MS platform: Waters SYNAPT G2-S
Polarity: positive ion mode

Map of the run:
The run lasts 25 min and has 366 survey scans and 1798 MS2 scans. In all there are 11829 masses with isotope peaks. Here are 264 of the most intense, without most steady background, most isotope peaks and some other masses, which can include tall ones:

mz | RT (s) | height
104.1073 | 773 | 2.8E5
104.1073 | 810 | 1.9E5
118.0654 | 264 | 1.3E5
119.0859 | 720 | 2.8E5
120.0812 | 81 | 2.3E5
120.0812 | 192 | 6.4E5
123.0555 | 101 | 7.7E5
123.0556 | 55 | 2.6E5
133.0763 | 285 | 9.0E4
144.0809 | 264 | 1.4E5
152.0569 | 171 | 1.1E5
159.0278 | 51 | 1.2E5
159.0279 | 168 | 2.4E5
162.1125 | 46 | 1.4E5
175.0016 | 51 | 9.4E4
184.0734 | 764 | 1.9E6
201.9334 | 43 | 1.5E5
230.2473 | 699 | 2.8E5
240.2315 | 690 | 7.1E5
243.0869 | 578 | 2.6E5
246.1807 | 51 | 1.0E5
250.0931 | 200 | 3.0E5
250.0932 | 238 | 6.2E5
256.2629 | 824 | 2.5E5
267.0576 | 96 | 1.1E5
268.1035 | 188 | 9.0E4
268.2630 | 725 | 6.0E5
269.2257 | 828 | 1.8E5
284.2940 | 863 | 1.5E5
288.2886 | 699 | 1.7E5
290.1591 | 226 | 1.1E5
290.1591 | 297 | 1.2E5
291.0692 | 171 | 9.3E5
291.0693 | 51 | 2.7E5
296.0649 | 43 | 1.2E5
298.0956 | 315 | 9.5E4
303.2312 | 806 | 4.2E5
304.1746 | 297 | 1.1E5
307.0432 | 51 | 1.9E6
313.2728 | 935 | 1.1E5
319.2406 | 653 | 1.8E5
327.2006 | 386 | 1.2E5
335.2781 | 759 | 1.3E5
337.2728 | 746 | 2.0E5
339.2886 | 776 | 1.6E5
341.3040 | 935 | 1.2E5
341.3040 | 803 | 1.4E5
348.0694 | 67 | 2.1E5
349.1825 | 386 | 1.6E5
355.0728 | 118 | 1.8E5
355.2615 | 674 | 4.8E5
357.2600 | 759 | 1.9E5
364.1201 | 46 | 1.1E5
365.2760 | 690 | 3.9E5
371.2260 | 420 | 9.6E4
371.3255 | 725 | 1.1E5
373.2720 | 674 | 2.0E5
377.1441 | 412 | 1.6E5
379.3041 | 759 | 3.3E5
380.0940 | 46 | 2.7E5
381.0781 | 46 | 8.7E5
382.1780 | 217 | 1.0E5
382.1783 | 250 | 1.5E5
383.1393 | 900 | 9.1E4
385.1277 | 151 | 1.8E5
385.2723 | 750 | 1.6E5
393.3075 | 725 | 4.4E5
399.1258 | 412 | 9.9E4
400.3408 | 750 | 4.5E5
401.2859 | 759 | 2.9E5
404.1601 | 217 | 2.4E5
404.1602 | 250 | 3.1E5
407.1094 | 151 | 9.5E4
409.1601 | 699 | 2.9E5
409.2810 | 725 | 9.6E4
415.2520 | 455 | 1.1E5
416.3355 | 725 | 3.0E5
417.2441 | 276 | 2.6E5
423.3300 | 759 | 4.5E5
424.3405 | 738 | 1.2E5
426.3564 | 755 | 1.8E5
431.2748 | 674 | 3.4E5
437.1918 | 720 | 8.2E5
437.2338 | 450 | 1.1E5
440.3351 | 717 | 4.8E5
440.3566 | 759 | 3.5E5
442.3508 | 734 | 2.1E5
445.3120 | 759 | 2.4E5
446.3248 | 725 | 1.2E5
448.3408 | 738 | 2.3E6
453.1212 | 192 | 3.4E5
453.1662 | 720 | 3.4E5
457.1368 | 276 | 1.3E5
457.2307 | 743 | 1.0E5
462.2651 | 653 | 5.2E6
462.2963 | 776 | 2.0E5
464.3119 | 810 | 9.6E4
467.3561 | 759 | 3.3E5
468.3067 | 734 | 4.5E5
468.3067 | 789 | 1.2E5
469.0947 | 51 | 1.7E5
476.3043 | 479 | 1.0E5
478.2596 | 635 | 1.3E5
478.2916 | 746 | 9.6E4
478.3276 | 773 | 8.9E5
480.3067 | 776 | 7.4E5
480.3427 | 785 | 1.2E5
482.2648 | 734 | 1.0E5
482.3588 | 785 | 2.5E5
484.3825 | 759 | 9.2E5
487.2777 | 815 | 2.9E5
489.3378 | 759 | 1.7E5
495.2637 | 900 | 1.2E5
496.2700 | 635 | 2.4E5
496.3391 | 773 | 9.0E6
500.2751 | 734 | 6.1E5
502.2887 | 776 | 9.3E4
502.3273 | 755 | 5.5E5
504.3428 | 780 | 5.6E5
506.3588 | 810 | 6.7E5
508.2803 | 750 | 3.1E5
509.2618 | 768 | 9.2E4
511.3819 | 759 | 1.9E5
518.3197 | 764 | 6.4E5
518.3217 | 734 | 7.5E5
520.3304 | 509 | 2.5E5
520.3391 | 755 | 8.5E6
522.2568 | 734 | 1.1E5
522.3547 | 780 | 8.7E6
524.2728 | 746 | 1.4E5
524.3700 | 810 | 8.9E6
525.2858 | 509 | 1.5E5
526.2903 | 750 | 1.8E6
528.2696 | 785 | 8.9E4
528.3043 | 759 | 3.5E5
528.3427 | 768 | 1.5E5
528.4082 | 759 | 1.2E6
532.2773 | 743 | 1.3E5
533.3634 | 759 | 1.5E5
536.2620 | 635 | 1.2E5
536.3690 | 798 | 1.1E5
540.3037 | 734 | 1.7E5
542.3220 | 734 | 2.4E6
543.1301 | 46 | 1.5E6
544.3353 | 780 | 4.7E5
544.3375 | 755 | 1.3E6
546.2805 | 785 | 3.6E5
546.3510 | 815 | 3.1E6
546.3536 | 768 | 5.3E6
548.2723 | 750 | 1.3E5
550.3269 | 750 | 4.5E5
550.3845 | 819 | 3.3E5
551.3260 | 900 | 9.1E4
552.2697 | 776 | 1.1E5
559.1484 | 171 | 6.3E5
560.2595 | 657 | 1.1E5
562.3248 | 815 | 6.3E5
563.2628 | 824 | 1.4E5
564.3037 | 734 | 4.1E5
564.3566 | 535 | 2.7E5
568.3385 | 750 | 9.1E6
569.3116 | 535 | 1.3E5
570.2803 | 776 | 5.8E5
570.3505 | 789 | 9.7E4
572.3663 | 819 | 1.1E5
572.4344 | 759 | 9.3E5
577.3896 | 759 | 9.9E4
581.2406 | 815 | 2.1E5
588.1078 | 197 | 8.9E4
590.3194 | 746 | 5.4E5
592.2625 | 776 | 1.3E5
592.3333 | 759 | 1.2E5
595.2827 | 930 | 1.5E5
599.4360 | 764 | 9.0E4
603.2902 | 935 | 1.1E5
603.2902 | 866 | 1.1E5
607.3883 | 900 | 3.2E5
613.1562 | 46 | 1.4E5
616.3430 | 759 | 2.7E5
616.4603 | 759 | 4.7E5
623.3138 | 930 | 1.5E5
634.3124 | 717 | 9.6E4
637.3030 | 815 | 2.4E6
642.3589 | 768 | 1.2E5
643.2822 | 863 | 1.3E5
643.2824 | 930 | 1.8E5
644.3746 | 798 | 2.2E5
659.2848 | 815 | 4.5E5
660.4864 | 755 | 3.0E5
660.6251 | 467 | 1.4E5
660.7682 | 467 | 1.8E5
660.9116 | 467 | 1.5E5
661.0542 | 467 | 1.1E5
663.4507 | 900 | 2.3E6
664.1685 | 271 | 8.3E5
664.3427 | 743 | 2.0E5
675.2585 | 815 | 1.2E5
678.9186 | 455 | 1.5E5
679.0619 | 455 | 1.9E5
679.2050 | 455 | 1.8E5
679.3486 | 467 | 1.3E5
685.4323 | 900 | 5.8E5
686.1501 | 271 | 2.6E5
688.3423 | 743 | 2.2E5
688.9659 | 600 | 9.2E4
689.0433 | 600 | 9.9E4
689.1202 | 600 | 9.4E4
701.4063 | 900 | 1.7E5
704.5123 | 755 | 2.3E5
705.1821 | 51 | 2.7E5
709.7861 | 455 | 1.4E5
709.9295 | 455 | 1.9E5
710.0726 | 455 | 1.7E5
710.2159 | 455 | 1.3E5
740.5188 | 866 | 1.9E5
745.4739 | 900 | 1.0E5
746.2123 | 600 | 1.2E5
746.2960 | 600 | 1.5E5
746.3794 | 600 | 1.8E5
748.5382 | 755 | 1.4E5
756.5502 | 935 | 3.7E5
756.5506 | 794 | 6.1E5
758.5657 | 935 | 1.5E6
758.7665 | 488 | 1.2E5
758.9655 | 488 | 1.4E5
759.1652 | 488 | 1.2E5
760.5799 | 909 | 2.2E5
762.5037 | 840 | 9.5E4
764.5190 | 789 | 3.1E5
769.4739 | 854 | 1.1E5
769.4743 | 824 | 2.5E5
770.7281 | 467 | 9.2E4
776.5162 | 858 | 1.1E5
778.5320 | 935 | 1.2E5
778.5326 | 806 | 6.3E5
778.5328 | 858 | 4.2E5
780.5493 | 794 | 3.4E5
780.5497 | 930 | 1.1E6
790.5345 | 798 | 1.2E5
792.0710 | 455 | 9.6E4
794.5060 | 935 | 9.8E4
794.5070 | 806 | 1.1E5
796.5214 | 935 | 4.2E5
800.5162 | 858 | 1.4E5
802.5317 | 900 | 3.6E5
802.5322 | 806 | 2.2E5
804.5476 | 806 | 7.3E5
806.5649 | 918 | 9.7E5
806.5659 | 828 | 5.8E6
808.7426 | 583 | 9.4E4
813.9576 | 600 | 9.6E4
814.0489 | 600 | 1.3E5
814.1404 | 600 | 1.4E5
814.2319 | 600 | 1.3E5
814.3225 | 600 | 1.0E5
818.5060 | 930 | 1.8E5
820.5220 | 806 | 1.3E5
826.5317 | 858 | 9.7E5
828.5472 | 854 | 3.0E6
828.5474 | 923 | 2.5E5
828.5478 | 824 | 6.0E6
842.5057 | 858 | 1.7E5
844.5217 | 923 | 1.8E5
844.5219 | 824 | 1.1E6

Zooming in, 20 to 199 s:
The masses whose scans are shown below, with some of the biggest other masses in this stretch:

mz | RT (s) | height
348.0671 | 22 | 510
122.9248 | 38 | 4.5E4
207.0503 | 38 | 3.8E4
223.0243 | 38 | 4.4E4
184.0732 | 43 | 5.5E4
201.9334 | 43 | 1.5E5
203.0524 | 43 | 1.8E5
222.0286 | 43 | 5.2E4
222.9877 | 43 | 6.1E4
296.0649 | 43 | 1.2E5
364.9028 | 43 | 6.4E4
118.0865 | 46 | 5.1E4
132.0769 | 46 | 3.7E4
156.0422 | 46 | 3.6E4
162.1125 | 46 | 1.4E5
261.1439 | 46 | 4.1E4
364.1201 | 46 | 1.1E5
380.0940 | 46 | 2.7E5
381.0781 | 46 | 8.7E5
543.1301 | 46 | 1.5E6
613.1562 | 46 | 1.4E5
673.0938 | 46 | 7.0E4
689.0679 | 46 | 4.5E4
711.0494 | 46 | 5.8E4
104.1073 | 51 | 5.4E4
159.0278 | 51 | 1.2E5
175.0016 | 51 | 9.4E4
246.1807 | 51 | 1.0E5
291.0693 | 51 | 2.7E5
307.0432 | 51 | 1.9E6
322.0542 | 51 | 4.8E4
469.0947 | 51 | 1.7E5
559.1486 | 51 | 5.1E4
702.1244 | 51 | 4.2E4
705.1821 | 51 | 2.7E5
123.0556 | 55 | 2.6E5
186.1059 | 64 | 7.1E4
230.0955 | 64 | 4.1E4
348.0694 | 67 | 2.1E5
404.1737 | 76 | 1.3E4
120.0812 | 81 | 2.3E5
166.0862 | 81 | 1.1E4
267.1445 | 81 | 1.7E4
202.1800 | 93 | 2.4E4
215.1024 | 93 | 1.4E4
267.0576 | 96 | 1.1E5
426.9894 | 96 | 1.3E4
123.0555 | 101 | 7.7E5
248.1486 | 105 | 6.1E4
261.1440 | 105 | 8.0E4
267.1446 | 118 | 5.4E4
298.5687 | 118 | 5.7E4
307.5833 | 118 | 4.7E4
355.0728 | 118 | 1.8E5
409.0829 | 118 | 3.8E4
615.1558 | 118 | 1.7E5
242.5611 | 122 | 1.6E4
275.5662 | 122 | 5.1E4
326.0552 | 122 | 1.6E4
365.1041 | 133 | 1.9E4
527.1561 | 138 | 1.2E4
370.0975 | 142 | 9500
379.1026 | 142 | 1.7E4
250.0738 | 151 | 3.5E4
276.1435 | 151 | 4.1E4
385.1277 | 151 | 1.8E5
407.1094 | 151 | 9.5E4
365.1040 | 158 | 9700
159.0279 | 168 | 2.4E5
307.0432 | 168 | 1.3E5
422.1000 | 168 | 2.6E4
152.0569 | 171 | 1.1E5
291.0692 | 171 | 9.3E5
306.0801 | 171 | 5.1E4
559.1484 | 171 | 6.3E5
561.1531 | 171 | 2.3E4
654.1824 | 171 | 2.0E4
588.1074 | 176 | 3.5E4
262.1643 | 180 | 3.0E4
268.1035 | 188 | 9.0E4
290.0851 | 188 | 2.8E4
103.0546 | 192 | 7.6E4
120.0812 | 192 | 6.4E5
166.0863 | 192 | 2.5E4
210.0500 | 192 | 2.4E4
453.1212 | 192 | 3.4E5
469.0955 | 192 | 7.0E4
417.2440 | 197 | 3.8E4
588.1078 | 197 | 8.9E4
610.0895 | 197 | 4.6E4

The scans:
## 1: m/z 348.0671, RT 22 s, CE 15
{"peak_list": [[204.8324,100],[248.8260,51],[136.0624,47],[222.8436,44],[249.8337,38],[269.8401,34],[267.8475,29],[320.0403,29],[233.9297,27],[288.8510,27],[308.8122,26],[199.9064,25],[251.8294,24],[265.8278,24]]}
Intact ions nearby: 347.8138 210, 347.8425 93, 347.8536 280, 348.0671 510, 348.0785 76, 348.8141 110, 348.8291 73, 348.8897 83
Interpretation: Ion formula probably C10H15N5O7P+. A better scan would help confirm this. Much of the strong signal is not assigned to this ion. The spectrum may be mixed.

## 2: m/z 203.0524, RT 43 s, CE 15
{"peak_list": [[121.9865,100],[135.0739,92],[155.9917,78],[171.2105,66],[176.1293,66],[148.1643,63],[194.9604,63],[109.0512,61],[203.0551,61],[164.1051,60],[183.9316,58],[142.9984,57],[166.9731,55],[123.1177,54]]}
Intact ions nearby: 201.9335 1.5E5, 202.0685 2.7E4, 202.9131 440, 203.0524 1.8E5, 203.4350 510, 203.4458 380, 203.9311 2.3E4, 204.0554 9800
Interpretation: Ion formula probably C6H12NaO6+. May be an in-source fragment. Much of the strong signal is not assigned to this ion.

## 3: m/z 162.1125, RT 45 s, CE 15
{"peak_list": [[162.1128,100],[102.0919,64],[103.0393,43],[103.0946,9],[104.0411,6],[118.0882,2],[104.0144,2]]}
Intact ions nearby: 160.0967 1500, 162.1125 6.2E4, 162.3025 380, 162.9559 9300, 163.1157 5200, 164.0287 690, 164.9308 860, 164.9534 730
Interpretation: Ion formula C7H16NO3+; adduct and structure open. Likely class: Organonitrogen compounds.
Annotated peaks: 162.1128 C7H16NO3+ (precursor); 103.0393 C4H7O3+ loss of C3H9N; 102.0919 C5H12NO+ loss of C2H4O2

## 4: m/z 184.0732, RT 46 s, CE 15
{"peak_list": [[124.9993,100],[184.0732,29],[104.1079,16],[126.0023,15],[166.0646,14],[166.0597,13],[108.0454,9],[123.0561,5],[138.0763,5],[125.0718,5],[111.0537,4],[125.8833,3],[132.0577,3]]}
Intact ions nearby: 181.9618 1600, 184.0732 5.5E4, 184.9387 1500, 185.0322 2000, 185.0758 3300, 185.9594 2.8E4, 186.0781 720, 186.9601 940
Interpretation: Ion formula probably C5H15NO4P+. A better scan would help confirm this.
Annotated peaks: 184.0732 C5H15NO4P+ (precursor); 124.9993 C2H6O4P+ loss of C3H9N; 104.1079 C5H14NO+ loss of HPO3

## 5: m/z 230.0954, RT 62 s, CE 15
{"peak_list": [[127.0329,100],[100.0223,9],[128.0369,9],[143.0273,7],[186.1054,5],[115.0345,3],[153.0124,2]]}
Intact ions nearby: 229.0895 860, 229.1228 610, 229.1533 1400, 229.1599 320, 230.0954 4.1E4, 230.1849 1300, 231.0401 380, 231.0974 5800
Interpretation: Ion formula C9H16N3O2S+; adduct and structure open. Likely class: Carboxylic acids and derivatives.
Annotated peaks: 186.1054 C8H16N3S+ loss of CO2; 143.0273 C5H7N2OS+ loss of C4H9NO; 127.0329 C5H7N2S+; 100.0223 C4H6NS+

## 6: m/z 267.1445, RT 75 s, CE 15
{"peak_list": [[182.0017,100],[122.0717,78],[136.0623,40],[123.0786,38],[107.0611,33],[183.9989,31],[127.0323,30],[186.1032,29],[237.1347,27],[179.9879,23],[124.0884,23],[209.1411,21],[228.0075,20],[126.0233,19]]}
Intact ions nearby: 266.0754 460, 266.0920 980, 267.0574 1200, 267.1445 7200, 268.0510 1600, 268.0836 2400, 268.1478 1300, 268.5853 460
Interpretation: Neutral losses: CH2O to 237.1347. Fragments with one fitting formula: 107.0611 C6H7N2+.

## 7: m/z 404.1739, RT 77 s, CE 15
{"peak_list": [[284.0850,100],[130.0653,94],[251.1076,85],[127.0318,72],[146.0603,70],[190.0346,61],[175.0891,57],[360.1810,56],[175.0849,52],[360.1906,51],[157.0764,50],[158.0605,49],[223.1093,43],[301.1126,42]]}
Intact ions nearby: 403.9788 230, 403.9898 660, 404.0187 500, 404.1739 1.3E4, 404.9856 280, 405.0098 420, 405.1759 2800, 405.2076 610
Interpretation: Fragments with one fitting formula: 157.0764 C10H9N2+, 130.0653 C9H8N+. Possible markers: 130.0653 (indole methylene).

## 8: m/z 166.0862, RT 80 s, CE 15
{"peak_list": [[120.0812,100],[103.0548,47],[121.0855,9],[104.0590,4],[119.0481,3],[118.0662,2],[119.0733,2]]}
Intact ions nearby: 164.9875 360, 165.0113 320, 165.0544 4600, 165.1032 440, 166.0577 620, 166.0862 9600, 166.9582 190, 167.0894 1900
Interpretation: [M+H]+ of C9H11NO2; probably Phenylalanine, NC(Cc1ccccc1)C(=O)O or a near isomer. Likely class: Carboxylic acids and derivatives.
Structure candidates for C9H11NO2 [M+H]+, most likely first: 0.46 Phenylalanine, NC(Cc1ccccc1)C(=O)O; 0.54 not listed
Annotated peaks: 120.0812 C8H10N+ loss of CH2O2; 103.0548 C8H7+ loss of CH5NO2

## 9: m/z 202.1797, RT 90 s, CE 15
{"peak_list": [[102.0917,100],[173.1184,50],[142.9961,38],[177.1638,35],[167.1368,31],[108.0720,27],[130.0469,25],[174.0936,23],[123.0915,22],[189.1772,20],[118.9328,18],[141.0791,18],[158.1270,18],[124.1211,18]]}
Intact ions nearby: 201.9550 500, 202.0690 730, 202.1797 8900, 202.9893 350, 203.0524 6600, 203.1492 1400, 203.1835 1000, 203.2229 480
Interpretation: Ion formula probably C11H24NO2+. Much of the strong signal is not assigned to this ion.

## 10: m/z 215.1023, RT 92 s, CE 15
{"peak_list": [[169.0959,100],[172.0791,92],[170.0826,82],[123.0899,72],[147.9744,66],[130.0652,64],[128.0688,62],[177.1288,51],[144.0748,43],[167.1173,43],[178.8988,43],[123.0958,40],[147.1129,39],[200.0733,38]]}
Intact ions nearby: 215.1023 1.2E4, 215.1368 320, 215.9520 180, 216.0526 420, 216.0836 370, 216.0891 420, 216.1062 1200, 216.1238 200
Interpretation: Neutral losses: CH3NO to 170.0826.

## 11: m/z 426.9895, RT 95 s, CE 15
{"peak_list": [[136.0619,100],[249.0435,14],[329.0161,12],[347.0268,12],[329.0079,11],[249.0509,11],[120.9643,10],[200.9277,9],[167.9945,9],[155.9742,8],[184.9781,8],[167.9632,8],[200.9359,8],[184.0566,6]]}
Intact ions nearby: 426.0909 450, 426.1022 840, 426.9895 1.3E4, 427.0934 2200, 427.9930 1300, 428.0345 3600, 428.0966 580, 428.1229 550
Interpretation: Tentatively Uridine 5'-diphosphate, O=c1ccn(C2OC(COP(=O)(O)OP(=O)(O)O)C(O)C2O)c(=O)[nH]1 (C9H14N2O12P2, [M+Na]+). A better scan would help confirm this.
Structure candidates for C9H14N2O12P2 [M+Na]+, most likely first: 0.54 Uridine 5'-diphosphate, O=c1ccn(C2OC(COP(=O)(O)OP(=O)(O)O)C(O)C2O)c(=O)[nH]1; 0.03 O=c1ccn(C2OC(COP(=O)(O)O)C(OP(=O)(O)O)C2O)c(=O)[nH]1; 0.43 not listed
Annotated peaks: 347.0268 C9H13N2NaO9P+ loss of HPO3; 329.0161 C9H11N2NaO8P+ loss of H3PO4; 329.0079 C8H13NO9P2+•; 200.9359 C2H3O7P2+; 167.9945 CH9NNaO3P2+

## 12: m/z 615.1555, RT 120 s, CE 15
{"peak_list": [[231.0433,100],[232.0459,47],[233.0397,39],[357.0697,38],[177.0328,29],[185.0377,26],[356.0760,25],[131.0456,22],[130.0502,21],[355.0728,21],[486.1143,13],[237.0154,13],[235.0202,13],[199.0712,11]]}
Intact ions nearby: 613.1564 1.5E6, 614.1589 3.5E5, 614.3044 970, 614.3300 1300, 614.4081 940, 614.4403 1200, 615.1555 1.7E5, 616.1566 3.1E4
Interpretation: Neutral losses: C5H7NO3 to 486.1143. Fragments with one fitting formula: 130.0502 C5H8NO3+.

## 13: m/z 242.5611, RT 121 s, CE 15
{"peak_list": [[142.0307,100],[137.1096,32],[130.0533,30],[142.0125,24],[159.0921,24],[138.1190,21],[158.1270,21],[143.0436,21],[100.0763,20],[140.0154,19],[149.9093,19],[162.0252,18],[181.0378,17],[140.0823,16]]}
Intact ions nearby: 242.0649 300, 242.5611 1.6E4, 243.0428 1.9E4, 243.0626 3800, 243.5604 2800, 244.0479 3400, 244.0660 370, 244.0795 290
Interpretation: Likely multiply charged ion. Another ion of the same compound would help confirm this. The spectrum may be mixed.

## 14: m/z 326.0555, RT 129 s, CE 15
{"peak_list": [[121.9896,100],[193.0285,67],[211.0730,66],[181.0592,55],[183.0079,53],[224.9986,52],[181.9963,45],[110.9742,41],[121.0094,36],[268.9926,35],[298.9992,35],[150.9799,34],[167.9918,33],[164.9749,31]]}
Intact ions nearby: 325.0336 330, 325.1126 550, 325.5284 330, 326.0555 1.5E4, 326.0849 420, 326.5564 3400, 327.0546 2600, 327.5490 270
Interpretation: Likely multiply charged ion. Another ion of the same compound would help confirm this.

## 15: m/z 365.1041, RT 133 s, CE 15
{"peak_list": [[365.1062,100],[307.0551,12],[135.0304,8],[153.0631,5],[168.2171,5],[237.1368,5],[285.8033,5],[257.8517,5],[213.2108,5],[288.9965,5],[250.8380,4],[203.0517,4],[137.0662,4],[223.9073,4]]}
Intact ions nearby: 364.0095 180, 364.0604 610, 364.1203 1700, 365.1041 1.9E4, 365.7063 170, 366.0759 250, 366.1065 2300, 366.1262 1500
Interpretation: Fragments with one fitting formula: 135.0304 C5H3N4O+.

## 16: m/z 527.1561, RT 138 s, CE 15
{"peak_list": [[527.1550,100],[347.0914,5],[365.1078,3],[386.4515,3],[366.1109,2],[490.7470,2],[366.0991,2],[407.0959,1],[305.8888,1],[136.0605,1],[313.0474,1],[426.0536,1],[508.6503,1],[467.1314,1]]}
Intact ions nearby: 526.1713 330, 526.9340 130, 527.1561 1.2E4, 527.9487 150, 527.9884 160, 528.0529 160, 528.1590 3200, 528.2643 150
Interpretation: Neutral losses: C6H10O5 to 365.1078.

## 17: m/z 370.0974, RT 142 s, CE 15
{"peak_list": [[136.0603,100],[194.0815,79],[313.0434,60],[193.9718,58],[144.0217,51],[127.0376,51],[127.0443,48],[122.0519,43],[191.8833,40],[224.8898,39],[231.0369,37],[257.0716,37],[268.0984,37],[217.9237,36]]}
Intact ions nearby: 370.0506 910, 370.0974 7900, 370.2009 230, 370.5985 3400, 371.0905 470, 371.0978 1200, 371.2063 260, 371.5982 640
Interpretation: Likely multiply charged ion. Another ion of the same compound would help confirm this.

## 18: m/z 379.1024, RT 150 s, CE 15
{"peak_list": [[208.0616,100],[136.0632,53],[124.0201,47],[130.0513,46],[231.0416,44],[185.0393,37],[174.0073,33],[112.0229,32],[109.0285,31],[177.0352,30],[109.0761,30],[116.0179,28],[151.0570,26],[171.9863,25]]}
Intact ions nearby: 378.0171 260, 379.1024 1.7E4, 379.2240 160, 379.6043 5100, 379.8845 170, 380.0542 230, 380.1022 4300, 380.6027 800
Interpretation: Likely multiply charged ion. Another ion of the same compound would help confirm this.

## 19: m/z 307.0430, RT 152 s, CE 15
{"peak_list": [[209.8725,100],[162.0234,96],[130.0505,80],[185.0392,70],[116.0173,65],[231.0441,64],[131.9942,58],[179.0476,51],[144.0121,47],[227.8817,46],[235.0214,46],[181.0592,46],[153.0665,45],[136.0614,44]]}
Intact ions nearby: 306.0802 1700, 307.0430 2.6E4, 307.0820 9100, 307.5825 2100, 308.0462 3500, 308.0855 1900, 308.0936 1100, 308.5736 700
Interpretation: Fragments with one fitting formula: 153.0665 C7H9N2O2+, 130.0505 C5H8NO3+.

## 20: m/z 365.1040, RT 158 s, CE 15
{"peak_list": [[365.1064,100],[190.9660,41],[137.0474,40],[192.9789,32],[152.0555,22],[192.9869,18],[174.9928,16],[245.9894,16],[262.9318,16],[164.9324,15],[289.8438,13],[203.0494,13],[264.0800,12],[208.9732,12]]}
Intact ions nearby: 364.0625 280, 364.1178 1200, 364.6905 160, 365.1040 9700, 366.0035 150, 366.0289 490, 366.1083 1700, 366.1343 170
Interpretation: Ion formula probably C12H22NaO11+. A better scan would help confirm this. Much of the strong signal is not assigned to this ion.

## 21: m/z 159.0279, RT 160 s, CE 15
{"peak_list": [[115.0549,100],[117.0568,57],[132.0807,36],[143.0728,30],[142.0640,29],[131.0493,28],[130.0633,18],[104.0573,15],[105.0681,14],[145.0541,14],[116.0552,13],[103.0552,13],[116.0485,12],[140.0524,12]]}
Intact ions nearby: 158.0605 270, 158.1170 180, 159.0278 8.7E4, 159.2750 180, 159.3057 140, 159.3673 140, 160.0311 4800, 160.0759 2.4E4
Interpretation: Ion formula probably C6H7O5+. A better scan would help confirm this. Much of the strong signal is not assigned to this ion.

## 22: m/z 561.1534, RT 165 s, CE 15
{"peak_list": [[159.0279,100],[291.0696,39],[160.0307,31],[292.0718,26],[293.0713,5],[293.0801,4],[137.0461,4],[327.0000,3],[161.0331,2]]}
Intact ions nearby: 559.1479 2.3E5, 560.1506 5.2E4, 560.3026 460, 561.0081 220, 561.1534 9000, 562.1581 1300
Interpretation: Unassigned.

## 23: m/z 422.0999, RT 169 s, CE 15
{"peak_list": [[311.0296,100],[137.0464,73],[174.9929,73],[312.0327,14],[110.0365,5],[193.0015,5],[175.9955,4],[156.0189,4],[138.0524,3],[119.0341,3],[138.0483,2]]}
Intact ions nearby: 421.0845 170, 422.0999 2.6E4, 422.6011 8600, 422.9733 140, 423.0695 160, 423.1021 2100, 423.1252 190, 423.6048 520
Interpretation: Likely multiply charged ion. Another ion of the same compound would help confirm this.

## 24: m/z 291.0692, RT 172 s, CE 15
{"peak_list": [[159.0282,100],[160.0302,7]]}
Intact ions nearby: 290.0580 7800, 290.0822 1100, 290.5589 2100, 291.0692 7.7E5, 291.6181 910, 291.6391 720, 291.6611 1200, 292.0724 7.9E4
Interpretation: Tentatively Inosine, O=c1nc[nH]c2c1ncn2C1OC(CO)C(O)C1O (C10H12N4O5, [M+Na]+).
Structure candidates for C10H12N4O5 [M+Na]+, most likely first: 0.65 Inosine, O=c1nc[nH]c2c1ncn2C1OC(CO)C(O)C1O; 0.35 not listed
Annotated peaks: 159.0282 C5H4N4NaO+

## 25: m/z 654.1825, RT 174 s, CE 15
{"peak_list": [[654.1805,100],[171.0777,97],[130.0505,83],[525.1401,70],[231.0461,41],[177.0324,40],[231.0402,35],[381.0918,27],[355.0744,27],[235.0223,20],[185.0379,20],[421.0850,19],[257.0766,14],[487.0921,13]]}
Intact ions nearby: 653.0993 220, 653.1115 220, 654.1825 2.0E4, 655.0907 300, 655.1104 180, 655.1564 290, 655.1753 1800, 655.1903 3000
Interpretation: Fragments with one fitting formula: 130.0505 C5H8NO3+.

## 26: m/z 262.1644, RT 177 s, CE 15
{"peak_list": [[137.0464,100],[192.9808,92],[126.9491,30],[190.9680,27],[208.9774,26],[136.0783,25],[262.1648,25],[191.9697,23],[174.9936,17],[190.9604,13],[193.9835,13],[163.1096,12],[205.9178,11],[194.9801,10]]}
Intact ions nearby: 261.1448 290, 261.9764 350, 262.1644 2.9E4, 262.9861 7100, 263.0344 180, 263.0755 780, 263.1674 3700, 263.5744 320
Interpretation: Not annotated.

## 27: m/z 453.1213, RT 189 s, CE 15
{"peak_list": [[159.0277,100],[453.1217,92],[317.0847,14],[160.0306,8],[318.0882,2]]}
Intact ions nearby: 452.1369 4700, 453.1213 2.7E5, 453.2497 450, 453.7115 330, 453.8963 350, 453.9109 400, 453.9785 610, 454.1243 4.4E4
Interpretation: Likely formula C16H22N4O10 ([M+Na]+, ion C16H22N4NaO10+).
Annotated peaks: 453.1217 C16H22N4NaO10+ (precursor); 159.0277 C5H4N4NaO+

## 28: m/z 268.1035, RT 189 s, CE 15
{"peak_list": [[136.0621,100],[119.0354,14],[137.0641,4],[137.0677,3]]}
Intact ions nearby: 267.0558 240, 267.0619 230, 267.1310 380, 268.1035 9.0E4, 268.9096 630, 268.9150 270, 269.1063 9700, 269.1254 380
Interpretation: Tentatively Adenosine, Nc1ncnc2c1ncn2C1OC(CO)C(O)C1O or a related isomer (C10H13N5O4, [M+H]+).
Structure candidates for C10H13N5O4 [M+H]+, most likely first: 0.39 Adenosine, Nc1ncnc2c1ncn2C1OC(CO)C(O)C1O; 0.61 not listed
Annotated peaks: 136.0621 C5H6N5+; 119.0354 C5H3N4+

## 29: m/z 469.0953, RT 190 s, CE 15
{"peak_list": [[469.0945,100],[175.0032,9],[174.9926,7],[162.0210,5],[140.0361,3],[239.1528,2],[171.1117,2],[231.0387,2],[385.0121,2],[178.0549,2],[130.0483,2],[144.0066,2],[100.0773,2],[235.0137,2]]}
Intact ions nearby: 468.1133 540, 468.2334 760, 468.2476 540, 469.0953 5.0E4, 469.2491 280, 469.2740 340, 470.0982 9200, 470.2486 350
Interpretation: Appears at about the same time as scan 27, and the two masses fit one molecule, C16H22N4O10, as [M+Na]+ there and [M+K]+ here. Without that clue: Not annotated.

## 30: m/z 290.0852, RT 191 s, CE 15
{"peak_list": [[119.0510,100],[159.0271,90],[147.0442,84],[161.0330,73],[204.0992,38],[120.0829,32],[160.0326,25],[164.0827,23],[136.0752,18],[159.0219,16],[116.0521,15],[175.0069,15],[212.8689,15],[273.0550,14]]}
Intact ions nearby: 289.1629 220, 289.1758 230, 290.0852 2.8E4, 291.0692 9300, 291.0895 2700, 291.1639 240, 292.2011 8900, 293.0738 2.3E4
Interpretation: Elutes with scan 28, and together they fit one molecule, C10H13N5O4, as [M+H]+ there and [M+Na]+ here. That would make the ion C10H13N5NaO4+.
Annotated peaks: 204.0992 C8H13N4NaO+•; 164.0827 C8H10N3O+; 161.0330 C6H6N2NaO2+; 159.0271 C5H4N4NaO+; 136.0752 C8H10NO+

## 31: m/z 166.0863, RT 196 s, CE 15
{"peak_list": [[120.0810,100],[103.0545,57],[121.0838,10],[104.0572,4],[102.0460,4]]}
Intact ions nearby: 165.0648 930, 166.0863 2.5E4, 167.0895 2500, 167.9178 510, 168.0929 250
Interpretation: [M+H]+ of C9H11NO2; probably Phenylalanine, NC(Cc1ccccc1)C(=O)O or a near isomer.
Structure candidates for C9H11NO2 [M+H]+, most likely first: 0.46 Phenylalanine, NC(Cc1ccccc1)C(=O)O; 0.54 not listed
Annotated peaks: 120.0810 C8H10N+ loss of CH2O2; 103.0545 C8H7+ loss of CH5NO2

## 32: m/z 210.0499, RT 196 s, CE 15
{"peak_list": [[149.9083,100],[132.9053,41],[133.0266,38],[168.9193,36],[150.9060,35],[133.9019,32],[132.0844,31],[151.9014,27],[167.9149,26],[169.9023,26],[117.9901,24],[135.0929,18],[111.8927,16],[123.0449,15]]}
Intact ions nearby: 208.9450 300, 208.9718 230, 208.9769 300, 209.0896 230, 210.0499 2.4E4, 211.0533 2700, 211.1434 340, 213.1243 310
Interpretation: Elutes with scan 31, and the two masses fit one molecule, C9H11NO2, as [M+H]+ there and [M+2Na-H]+ here. Without that clue: Unassigned.

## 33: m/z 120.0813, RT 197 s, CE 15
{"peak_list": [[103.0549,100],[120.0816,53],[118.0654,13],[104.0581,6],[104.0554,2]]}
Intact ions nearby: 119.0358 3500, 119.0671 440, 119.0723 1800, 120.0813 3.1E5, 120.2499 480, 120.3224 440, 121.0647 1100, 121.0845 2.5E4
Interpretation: Neutral losses: NH3 to 103.0549. Fragments with one fitting formula: 118.0654 C8H8N+, 103.0549 C8H7+.

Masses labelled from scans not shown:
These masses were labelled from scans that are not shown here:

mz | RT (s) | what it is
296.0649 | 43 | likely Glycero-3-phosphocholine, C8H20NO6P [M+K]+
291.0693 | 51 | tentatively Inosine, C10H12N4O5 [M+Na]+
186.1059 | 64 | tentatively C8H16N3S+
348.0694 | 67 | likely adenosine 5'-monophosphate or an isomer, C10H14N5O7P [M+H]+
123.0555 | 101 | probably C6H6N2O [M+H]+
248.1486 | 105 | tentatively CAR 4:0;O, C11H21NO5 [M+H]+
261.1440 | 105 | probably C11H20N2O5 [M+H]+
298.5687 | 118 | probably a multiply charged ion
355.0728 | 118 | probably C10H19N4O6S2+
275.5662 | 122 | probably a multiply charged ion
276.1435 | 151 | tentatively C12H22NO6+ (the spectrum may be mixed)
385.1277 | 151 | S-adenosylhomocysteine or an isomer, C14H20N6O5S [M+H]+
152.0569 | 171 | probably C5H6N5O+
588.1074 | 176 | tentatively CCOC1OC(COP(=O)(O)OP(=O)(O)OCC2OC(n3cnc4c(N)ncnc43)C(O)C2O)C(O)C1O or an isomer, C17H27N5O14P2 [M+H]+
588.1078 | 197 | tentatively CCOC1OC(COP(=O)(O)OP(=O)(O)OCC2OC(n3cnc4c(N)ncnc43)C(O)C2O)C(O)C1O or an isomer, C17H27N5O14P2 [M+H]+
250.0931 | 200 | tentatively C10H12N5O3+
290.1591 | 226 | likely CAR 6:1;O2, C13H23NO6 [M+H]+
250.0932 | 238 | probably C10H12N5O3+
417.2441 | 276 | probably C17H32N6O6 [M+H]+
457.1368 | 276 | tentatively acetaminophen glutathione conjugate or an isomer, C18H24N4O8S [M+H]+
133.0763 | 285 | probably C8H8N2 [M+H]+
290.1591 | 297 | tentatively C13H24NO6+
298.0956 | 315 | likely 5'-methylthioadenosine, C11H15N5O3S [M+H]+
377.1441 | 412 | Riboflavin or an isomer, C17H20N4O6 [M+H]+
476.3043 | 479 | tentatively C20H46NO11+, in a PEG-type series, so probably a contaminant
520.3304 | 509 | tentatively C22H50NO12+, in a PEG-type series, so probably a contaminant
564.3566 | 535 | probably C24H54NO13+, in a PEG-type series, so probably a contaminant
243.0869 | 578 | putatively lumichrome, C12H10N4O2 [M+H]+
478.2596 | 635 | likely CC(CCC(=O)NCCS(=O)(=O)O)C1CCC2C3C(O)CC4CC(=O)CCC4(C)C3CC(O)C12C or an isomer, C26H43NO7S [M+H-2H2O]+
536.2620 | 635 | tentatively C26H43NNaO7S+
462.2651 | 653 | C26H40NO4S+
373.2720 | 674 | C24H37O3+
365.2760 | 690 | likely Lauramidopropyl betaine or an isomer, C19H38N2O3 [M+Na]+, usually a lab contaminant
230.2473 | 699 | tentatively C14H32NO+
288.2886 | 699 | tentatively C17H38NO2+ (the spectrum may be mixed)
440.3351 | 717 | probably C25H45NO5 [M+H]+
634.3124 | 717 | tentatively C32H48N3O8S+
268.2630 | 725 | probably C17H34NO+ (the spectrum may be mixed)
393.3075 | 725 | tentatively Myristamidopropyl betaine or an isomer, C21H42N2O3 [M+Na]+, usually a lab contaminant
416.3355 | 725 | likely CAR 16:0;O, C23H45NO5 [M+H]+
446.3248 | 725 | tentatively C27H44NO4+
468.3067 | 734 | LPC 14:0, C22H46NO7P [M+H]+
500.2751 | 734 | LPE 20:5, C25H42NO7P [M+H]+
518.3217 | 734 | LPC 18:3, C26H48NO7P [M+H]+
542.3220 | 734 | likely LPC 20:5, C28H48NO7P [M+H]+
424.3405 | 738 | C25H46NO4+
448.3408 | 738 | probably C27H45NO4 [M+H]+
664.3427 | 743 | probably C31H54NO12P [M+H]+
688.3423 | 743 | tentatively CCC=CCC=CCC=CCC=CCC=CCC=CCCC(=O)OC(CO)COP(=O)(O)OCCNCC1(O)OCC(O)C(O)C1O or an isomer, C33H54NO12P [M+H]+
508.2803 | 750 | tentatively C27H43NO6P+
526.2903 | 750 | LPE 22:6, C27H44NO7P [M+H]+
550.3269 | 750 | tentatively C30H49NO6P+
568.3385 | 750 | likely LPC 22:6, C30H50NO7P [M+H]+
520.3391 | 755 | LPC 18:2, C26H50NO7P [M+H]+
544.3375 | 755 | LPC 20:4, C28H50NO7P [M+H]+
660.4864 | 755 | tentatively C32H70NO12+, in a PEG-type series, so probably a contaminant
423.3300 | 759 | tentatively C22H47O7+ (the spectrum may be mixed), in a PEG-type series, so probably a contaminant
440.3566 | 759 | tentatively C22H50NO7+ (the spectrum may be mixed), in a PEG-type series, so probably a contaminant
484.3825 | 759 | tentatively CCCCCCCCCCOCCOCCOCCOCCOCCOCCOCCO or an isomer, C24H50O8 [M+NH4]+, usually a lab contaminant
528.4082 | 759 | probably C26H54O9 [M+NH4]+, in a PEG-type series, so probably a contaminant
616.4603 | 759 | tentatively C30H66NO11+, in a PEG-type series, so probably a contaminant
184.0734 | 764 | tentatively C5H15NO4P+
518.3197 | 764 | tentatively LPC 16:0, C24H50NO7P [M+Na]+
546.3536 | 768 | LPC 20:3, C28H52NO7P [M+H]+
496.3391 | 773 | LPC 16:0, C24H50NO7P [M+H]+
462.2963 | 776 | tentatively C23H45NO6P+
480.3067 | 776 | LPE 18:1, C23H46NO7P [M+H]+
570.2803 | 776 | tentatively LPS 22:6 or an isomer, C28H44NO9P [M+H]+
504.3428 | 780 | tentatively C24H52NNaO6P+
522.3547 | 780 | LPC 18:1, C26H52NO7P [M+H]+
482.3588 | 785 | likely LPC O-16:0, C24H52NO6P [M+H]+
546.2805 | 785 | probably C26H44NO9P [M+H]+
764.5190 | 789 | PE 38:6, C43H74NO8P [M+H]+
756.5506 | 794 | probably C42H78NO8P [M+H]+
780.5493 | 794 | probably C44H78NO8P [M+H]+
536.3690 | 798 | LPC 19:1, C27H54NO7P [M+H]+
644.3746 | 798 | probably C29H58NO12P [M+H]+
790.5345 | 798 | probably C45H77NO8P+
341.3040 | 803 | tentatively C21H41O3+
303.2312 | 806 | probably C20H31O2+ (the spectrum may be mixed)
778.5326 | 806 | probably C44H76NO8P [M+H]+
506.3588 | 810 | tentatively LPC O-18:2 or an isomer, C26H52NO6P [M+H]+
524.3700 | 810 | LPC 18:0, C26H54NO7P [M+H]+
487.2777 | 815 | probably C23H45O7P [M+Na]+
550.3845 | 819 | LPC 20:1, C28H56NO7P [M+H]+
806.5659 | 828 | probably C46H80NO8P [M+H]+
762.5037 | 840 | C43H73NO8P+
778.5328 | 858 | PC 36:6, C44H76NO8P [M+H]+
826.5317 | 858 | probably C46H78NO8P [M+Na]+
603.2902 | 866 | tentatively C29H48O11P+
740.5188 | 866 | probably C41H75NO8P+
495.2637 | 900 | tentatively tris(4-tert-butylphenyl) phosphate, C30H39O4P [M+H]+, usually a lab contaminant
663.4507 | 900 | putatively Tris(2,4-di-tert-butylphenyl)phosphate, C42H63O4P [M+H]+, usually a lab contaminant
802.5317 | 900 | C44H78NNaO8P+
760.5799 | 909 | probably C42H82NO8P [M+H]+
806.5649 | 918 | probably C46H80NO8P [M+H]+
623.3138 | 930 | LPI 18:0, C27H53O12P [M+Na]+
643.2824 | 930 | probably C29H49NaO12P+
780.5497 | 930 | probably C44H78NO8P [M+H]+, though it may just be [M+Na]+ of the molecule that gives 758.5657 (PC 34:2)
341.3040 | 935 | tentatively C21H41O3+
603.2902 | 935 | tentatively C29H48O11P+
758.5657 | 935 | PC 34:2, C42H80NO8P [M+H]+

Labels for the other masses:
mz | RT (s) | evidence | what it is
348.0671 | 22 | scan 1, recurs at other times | tentatively C10H15N5O7P+ (the spectrum may be mixed) (perhaps background, or a peak's tail)
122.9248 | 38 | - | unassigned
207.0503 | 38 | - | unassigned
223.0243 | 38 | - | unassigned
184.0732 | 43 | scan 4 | tentatively C5H15NO4P+
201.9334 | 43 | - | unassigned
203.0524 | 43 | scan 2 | tentatively C6H12NaO6+ (the spectrum may be mixed)
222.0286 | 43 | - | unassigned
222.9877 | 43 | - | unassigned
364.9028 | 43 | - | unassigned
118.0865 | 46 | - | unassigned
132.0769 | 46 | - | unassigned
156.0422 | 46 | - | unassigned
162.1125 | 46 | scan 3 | C7H16NO3+
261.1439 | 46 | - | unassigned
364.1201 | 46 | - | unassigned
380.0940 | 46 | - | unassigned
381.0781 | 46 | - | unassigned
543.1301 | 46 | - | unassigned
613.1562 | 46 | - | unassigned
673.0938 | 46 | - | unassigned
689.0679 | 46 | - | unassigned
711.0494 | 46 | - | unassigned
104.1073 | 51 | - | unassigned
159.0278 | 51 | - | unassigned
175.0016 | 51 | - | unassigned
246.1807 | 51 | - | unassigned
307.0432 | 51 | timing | probably [M+K]+ of the molecule that gives 291.0693 (tentatively Inosine)
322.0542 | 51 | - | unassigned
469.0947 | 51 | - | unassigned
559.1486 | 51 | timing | probably [2M+Na]+ of the molecule that gives 291.0693 (tentatively Inosine)
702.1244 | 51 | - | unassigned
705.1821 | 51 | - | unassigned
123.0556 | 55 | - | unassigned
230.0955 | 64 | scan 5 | C9H16N3O2S+
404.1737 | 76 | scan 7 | unassigned
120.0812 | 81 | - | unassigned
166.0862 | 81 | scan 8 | likely Phenylalanine or an isomer, C9H11NO2 [M+H]+
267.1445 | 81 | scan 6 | unassigned
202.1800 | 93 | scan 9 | tentatively C11H24NO2+ (the spectrum may be mixed)
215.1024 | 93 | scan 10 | unassigned
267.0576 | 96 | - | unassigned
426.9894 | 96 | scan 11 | tentatively Uridine 5'-diphosphate, C9H14N2O12P2 [M+Na]+
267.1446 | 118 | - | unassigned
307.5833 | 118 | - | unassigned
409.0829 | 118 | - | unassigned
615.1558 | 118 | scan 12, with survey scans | probably an isotope peak of 613.1567
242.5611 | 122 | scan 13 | probably a multiply charged ion
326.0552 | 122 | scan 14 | probably a multiply charged ion
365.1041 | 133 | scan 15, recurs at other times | unassigned (perhaps background, or a peak's tail)
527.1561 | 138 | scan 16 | unassigned
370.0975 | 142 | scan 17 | probably a multiply charged ion
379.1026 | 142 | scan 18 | probably a multiply charged ion
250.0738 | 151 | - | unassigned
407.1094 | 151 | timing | probably [M+Na]+ of the molecule that gives 385.1277 (S-adenosylhomocysteine or an isomer)
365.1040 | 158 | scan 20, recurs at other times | tentatively C12H22NaO11+ (the spectrum may be mixed) (perhaps background, or a peak's tail)
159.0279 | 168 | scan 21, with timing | C6H7O5+, probably an in-source fragment of the molecule that gives 291.0692 (tentatively Inosine)
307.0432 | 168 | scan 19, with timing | probably [M+K]+ of the molecule that gives 291.0692 (tentatively Inosine)
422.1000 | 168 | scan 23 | probably a multiply charged ion
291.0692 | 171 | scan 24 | tentatively Inosine, C10H12N4O5 [M+Na]+
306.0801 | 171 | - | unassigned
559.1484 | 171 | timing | probably [2M+Na]+ of the molecule that gives 291.0692 (tentatively Inosine)
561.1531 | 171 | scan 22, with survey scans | probably an isotope peak of 559.1484
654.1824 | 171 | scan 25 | unassigned
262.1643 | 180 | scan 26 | unassigned
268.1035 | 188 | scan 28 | tentatively Adenosine or an isomer, C10H13N5O4 [M+H]+
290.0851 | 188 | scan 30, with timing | probably [M+Na]+ of the molecule that gives 268.1035 (tentatively Adenosine or an isomer)
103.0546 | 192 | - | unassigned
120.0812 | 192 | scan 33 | unassigned
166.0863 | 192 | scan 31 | likely Phenylalanine or an isomer, C9H11NO2 [M+H]+
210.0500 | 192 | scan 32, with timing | probably [M+2Na-H]+ of the molecule that gives 166.0863 (likely Phenylalanine or an isomer)
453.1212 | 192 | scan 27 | probably C16H22N4O10 [M+Na]+
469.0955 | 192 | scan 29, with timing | probably [M+K]+ of the molecule that gives 453.1212 (C16H22N4O10)
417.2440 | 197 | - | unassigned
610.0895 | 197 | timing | probably [M+Na]+ of the molecule that gives 588.1078 (C17H27N5O14P2)
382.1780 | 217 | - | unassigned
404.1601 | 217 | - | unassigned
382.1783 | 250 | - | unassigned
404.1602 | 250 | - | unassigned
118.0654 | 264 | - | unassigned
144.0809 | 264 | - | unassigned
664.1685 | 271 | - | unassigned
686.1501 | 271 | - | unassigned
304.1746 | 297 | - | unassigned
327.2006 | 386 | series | likely an ethoxylated polymer, in a series with steps of C2H4O
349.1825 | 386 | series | likely an ethoxylated polymer, in a series with steps of C2H4O
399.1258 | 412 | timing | probably [M+Na]+ of the molecule that gives 377.1441 (Riboflavin or an isomer)
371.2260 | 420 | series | likely an ethoxylated polymer, in a series with steps of C2H4O
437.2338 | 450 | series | likely an ethoxylated polymer, in a series with steps of C2H4O
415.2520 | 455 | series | likely an ethoxylated polymer, in a series with steps of C2H4O
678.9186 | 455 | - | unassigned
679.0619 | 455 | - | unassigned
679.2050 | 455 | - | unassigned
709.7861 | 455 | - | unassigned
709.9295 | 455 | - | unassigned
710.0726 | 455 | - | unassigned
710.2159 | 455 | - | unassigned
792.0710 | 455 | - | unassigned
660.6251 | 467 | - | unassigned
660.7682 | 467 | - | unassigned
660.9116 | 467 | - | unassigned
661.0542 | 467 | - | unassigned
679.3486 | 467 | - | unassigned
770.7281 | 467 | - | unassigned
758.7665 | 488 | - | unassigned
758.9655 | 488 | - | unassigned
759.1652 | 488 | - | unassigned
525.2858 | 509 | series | likely an ethoxylated polymer, in a series with steps of C2H4O
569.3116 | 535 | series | likely an ethoxylated polymer, in a series with steps of C2H4O
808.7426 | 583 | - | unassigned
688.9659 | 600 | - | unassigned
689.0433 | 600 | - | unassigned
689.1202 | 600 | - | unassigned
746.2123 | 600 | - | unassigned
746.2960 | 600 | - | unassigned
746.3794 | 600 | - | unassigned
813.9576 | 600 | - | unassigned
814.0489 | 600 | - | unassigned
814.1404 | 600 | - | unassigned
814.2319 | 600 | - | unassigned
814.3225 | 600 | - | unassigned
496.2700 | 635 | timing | probably [M+H-H2O]+ of the molecule that gives 478.2596 (C26H43NO7S)
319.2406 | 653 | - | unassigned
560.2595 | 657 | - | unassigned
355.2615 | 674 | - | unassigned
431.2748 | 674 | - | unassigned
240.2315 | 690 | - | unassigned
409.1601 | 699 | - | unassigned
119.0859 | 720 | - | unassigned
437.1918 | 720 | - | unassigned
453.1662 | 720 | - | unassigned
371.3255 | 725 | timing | probably [M+H]+ of the molecule that gives 393.3075 (tentatively Myristamidopropyl betaine or an isomer), usually a lab contaminant
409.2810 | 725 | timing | probably [M+K]+ of the molecule that gives 393.3075 (tentatively Myristamidopropyl betaine or an isomer), usually a lab contaminant
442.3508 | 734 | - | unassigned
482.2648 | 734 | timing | probably [M+H-H2O]+ of the molecule that gives 500.2751 (LPE 20:5)
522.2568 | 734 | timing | probably [M+Na]+ of the molecule that gives 500.2751 (LPE 20:5)
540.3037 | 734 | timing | probably [M+Na]+ of the molecule that gives 518.3217 (LPC 18:3)
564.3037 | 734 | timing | probably [M+Na]+ of the molecule that gives 542.3220 (likely LPC 20:5)
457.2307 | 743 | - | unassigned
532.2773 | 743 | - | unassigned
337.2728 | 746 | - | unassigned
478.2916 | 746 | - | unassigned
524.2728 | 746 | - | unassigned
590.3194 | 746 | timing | probably [M+Na]+ of the molecule that gives 568.3385 (likely LPC 22:6)
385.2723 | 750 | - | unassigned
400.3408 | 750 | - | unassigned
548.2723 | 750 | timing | probably [M+Na]+ of the molecule that gives 526.2903 (LPE 22:6)
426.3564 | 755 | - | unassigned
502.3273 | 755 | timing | probably [M+H-H2O]+ of the molecule that gives 520.3391 (LPC 18:2)
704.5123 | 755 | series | likely an ethoxylated polymer, in a series with steps of C2H4O
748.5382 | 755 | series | likely an ethoxylated polymer, in a series with steps of C2H4O
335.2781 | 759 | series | likely an ethoxylated polymer, in a series with steps of C2H4O
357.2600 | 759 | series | likely an ethoxylated polymer, in a series with steps of C2H4O
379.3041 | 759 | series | likely an ethoxylated polymer, in a series with steps of C2H4O
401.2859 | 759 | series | likely an ethoxylated polymer, in a series with steps of C2H4O
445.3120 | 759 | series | likely an ethoxylated polymer, in a series with steps of C2H4O
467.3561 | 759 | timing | probably [M+H]+ of the molecule that gives 484.3825 (tentatively CCCCCCCCCCOCCOCCOCCOCCOCCOCCOCCO or an isomer), usually a lab contaminant
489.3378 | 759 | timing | probably [M+Na]+ of the molecule that gives 484.3825 (tentatively CCCCCCCCCCOCCOCCOCCOCCOCCOCCOCCO or an isomer), usually a lab contaminant
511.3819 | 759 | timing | probably [M+H]+ of the molecule that gives 528.4082 (C26H54O9), in a PEG-type series, so probably a contaminant
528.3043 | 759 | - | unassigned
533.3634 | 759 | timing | probably [M+Na]+ of the molecule that gives 528.4082 (C26H54O9), in a PEG-type series, so probably a contaminant
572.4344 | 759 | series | likely an ethoxylated polymer, in a series with steps of C2H4O
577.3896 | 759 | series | likely an ethoxylated polymer, in a series with steps of C2H4O
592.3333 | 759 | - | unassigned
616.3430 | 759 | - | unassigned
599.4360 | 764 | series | likely an ethoxylated polymer, in a series with steps of C2H4O
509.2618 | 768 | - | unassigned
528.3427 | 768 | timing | probably [M+H-H2O]+ of the molecule that gives 546.3536 (LPC 20:3)
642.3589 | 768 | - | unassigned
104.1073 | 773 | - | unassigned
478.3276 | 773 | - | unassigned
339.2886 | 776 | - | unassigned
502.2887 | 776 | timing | probably [M+Na]+ of the molecule that gives 480.3067 (LPE 18:1)
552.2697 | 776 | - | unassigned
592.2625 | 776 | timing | probably [M+Na]+ of the molecule that gives 570.2803 (tentatively LPS 22:6 or an isomer)
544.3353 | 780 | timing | probably [M+Na]+ of the molecule that gives 522.3547 (LPC 18:1)
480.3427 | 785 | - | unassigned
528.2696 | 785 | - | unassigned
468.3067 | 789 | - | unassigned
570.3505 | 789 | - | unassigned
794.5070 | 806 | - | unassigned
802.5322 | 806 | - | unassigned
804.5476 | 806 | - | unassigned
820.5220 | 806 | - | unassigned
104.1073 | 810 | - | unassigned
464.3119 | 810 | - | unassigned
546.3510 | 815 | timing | probably [M+Na]+ of the molecule that gives 524.3700 (LPC 18:0)
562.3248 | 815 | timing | probably [M+K]+ of the molecule that gives 524.3700 (LPC 18:0)
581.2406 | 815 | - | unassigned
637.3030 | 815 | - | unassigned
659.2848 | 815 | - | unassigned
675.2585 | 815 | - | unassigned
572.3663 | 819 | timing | probably [M+Na]+ of the molecule that gives 550.3845 (LPC 20:1)
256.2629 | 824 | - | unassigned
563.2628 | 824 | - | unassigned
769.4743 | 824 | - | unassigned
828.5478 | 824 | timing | probably [M+Na]+ of the molecule that gives 806.5659 (C46H80NO8P)
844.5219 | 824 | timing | probably [M+K]+ of the molecule that gives 806.5659 (C46H80NO8P)
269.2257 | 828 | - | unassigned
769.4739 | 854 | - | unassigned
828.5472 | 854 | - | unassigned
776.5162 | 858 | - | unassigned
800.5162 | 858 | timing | probably [M+Na]+ of the molecule that gives 778.5328 (PC 36:6)
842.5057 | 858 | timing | probably [M+K]+ of the molecule that gives 826.5317 (C46H78NO8P)
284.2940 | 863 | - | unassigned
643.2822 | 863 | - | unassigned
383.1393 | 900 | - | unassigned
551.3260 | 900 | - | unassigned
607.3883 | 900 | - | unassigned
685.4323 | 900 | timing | probably [M+Na]+ of the molecule that gives 663.4507 (putatively Tris(2,4-di-tert-butylphenyl)phosphate), usually a lab contaminant
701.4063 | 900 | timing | probably [M+K]+ of the molecule that gives 663.4507 (putatively Tris(2,4-di-tert-butylphenyl)phosphate), usually a lab contaminant
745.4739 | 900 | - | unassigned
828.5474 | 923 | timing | probably [M+Na]+ of the molecule that gives 806.5649 (C46H80NO8P)
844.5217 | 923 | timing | probably [M+K]+ of the molecule that gives 806.5649 (C46H80NO8P)
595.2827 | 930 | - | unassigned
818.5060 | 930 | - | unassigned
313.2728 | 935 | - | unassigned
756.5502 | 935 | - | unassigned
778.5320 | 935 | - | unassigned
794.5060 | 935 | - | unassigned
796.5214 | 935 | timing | probably [M+K]+ of the molecule that gives 758.5657 (PC 34:2)

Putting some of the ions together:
- At 51 s, 3 masses probably come from one molecule, tentatively Inosine (C10H12N4O5): 291.0693 [M+Na]+, 307.0432 [M+K]+ and 559.1486 [2M+Na]+.
- At 151 s, 2 masses probably come from one molecule, S-adenosylhomocysteine or an isomer (C14H20N6O5S): 385.1277 [M+H]+ and 407.1094 [M+Na]+.
- At 171 s, 4 masses probably come from one molecule, tentatively Inosine (C10H12N4O5): 291.0692 [M+Na]+, 307.0432 [M+K]+, 559.1484 [2M+Na]+ and 159.0279 fragment.
- At 188 s, 2 masses probably come from one molecule, tentatively Adenosine or an isomer (C10H13N5O4): 268.1035 [M+H]+ and 290.0851 [M+Na]+.
- At 192 s, 2 masses probably come from one molecule, likely Phenylalanine or an isomer (C9H11NO2): 166.0863 [M+H]+ and 210.0500 [M+2Na-H]+.
- At 192 s, 2 masses probably come from one molecule, C16H22N4O10: 453.1212 [M+Na]+ and 469.0955 [M+K]+.
- At 197 s, 2 masses probably come from one molecule, tentatively CCOC1OC(COP(=O)(O)OP(=O)(O)OCC2OC(n3cnc4c(N)ncnc43)C(O)C2O)C(O)C1O or an isomer (C17H27N5O14P2): 588.1078 [M+H]+ and 610.0895 [M+Na]+.
- At 412 s, 2 masses probably come from one molecule, Riboflavin or an isomer (C17H20N4O6): 377.1441 [M+H]+ and 399.1258 [M+Na]+.
- At 635 s, 2 masses probably come from one molecule, likely CC(CCC(=O)NCCS(=O)(=O)O)C1CCC2C3C(O)CC4CC(=O)CCC4(C)C3CC(O)C12C or an isomer (C26H43NO7S): 478.2596 [M+H-2H2O]+ and 496.2700 [M+H-H2O]+.
- At 725 s, 3 masses probably come from one molecule, tentatively Myristamidopropyl betaine or an isomer (C21H42N2O3), usually a lab contaminant: 393.3075 [M+Na]+, 371.3255 [M+H]+ and 409.2810 [M+K]+.
- At 734 s, 2 masses probably come from one molecule, likely LPC 20:5 (C28H48NO7P): 542.3220 [M+H]+ and 564.3037 [M+Na]+.
- At 734 s, 2 masses probably come from one molecule, LPC 18:3 (C26H48NO7P): 518.3217 [M+H]+ and 540.3037 [M+Na]+.
- At 734 s, 3 masses probably come from one molecule, LPE 20:5 (C25H42NO7P): 500.2751 [M+H]+, 522.2568 [M+Na]+ and 482.2648 [M+H-H2O]+.
- At 750 s, 2 masses probably come from one molecule, likely LPC 22:6 (C30H50NO7P): 568.3385 [M+H]+ and 590.3194 [M+Na]+.
- At 750 s, 2 masses probably come from one molecule, LPE 22:6 (C27H44NO7P): 526.2903 [M+H]+ and 548.2723 [M+Na]+.
- At 755 s, 2 masses probably come from one molecule, LPC 18:2 (C26H50NO7P): 520.3391 [M+H]+ and 502.3273 [M+H-H2O]+.
- At 759 s, 3 masses probably come from one molecule, tentatively CCCCCCCCCCOCCOCCOCCOCCOCCOCCOCCO or an isomer (C24H50O8), usually a lab contaminant: 484.3825 [M+NH4]+, 467.3561 [M+H]+ and 489.3378 [M+Na]+.
- At 759 s, 3 masses probably come from one molecule, C26H54O9, in a PEG-type series, so probably a contaminant: 528.4082 [M+NH4]+, 511.3819 [M+H]+ and 533.3634 [M+Na]+.
- At 768 s, 2 masses probably come from one molecule, LPC 20:3 (C28H52NO7P): 546.3536 [M+H]+ and 528.3427 [M+H-H2O]+.
- At 776 s, 2 masses probably come from one molecule, LPE 18:1 (C23H46NO7P): 480.3067 [M+H]+ and 502.2887 [M+Na]+.
- At 776 s, 2 masses probably come from one molecule, tentatively LPS 22:6 or an isomer (C28H44NO9P): 570.2803 [M+H]+ and 592.2625 [M+Na]+.
- At 780 s, 2 masses probably come from one molecule, LPC 18:1 (C26H52NO7P): 522.3547 [M+H]+ and 544.3353 [M+Na]+.
- At 810 s, 3 masses probably come from one molecule, LPC 18:0 (C26H54NO7P): 524.3700 [M+H]+, 546.3510 [M+Na]+ and 562.3248 [M+K]+.
- At 819 s, 2 masses probably come from one molecule, LPC 20:1 (C28H56NO7P): 550.3845 [M+H]+ and 572.3663 [M+Na]+.
- At 828 s, 3 masses probably come from one molecule, C46H80NO8P: 806.5659 [M+H]+, 828.5478 [M+Na]+ and 844.5219 [M+K]+.
- At 858 s, 2 masses probably come from one molecule, PC 36:6 (C44H76NO8P): 778.5328 [M+H]+ and 800.5162 [M+Na]+.
- At 858 s, 2 masses probably come from one molecule, C46H78NO8P: 826.5317 [M+Na]+ and 842.5057 [M+K]+.
- At 900 s, 3 masses probably come from one molecule, putatively Tris(2,4-di-tert-butylphenyl)phosphate (C42H63O4P), usually a lab contaminant: 663.4507 [M+H]+, 685.4323 [M+Na]+ and 701.4063 [M+K]+.
- At 918 s, 3 masses probably come from one molecule, C46H80NO8P: 806.5649 [M+H]+, 828.5474 [M+Na]+ and 844.5217 [M+K]+.
- At 935 s, 2 masses probably come from one molecule, PC 34:2 (C42H80NO8P): 758.5657 [M+H]+ and 796.5214 [M+K]+.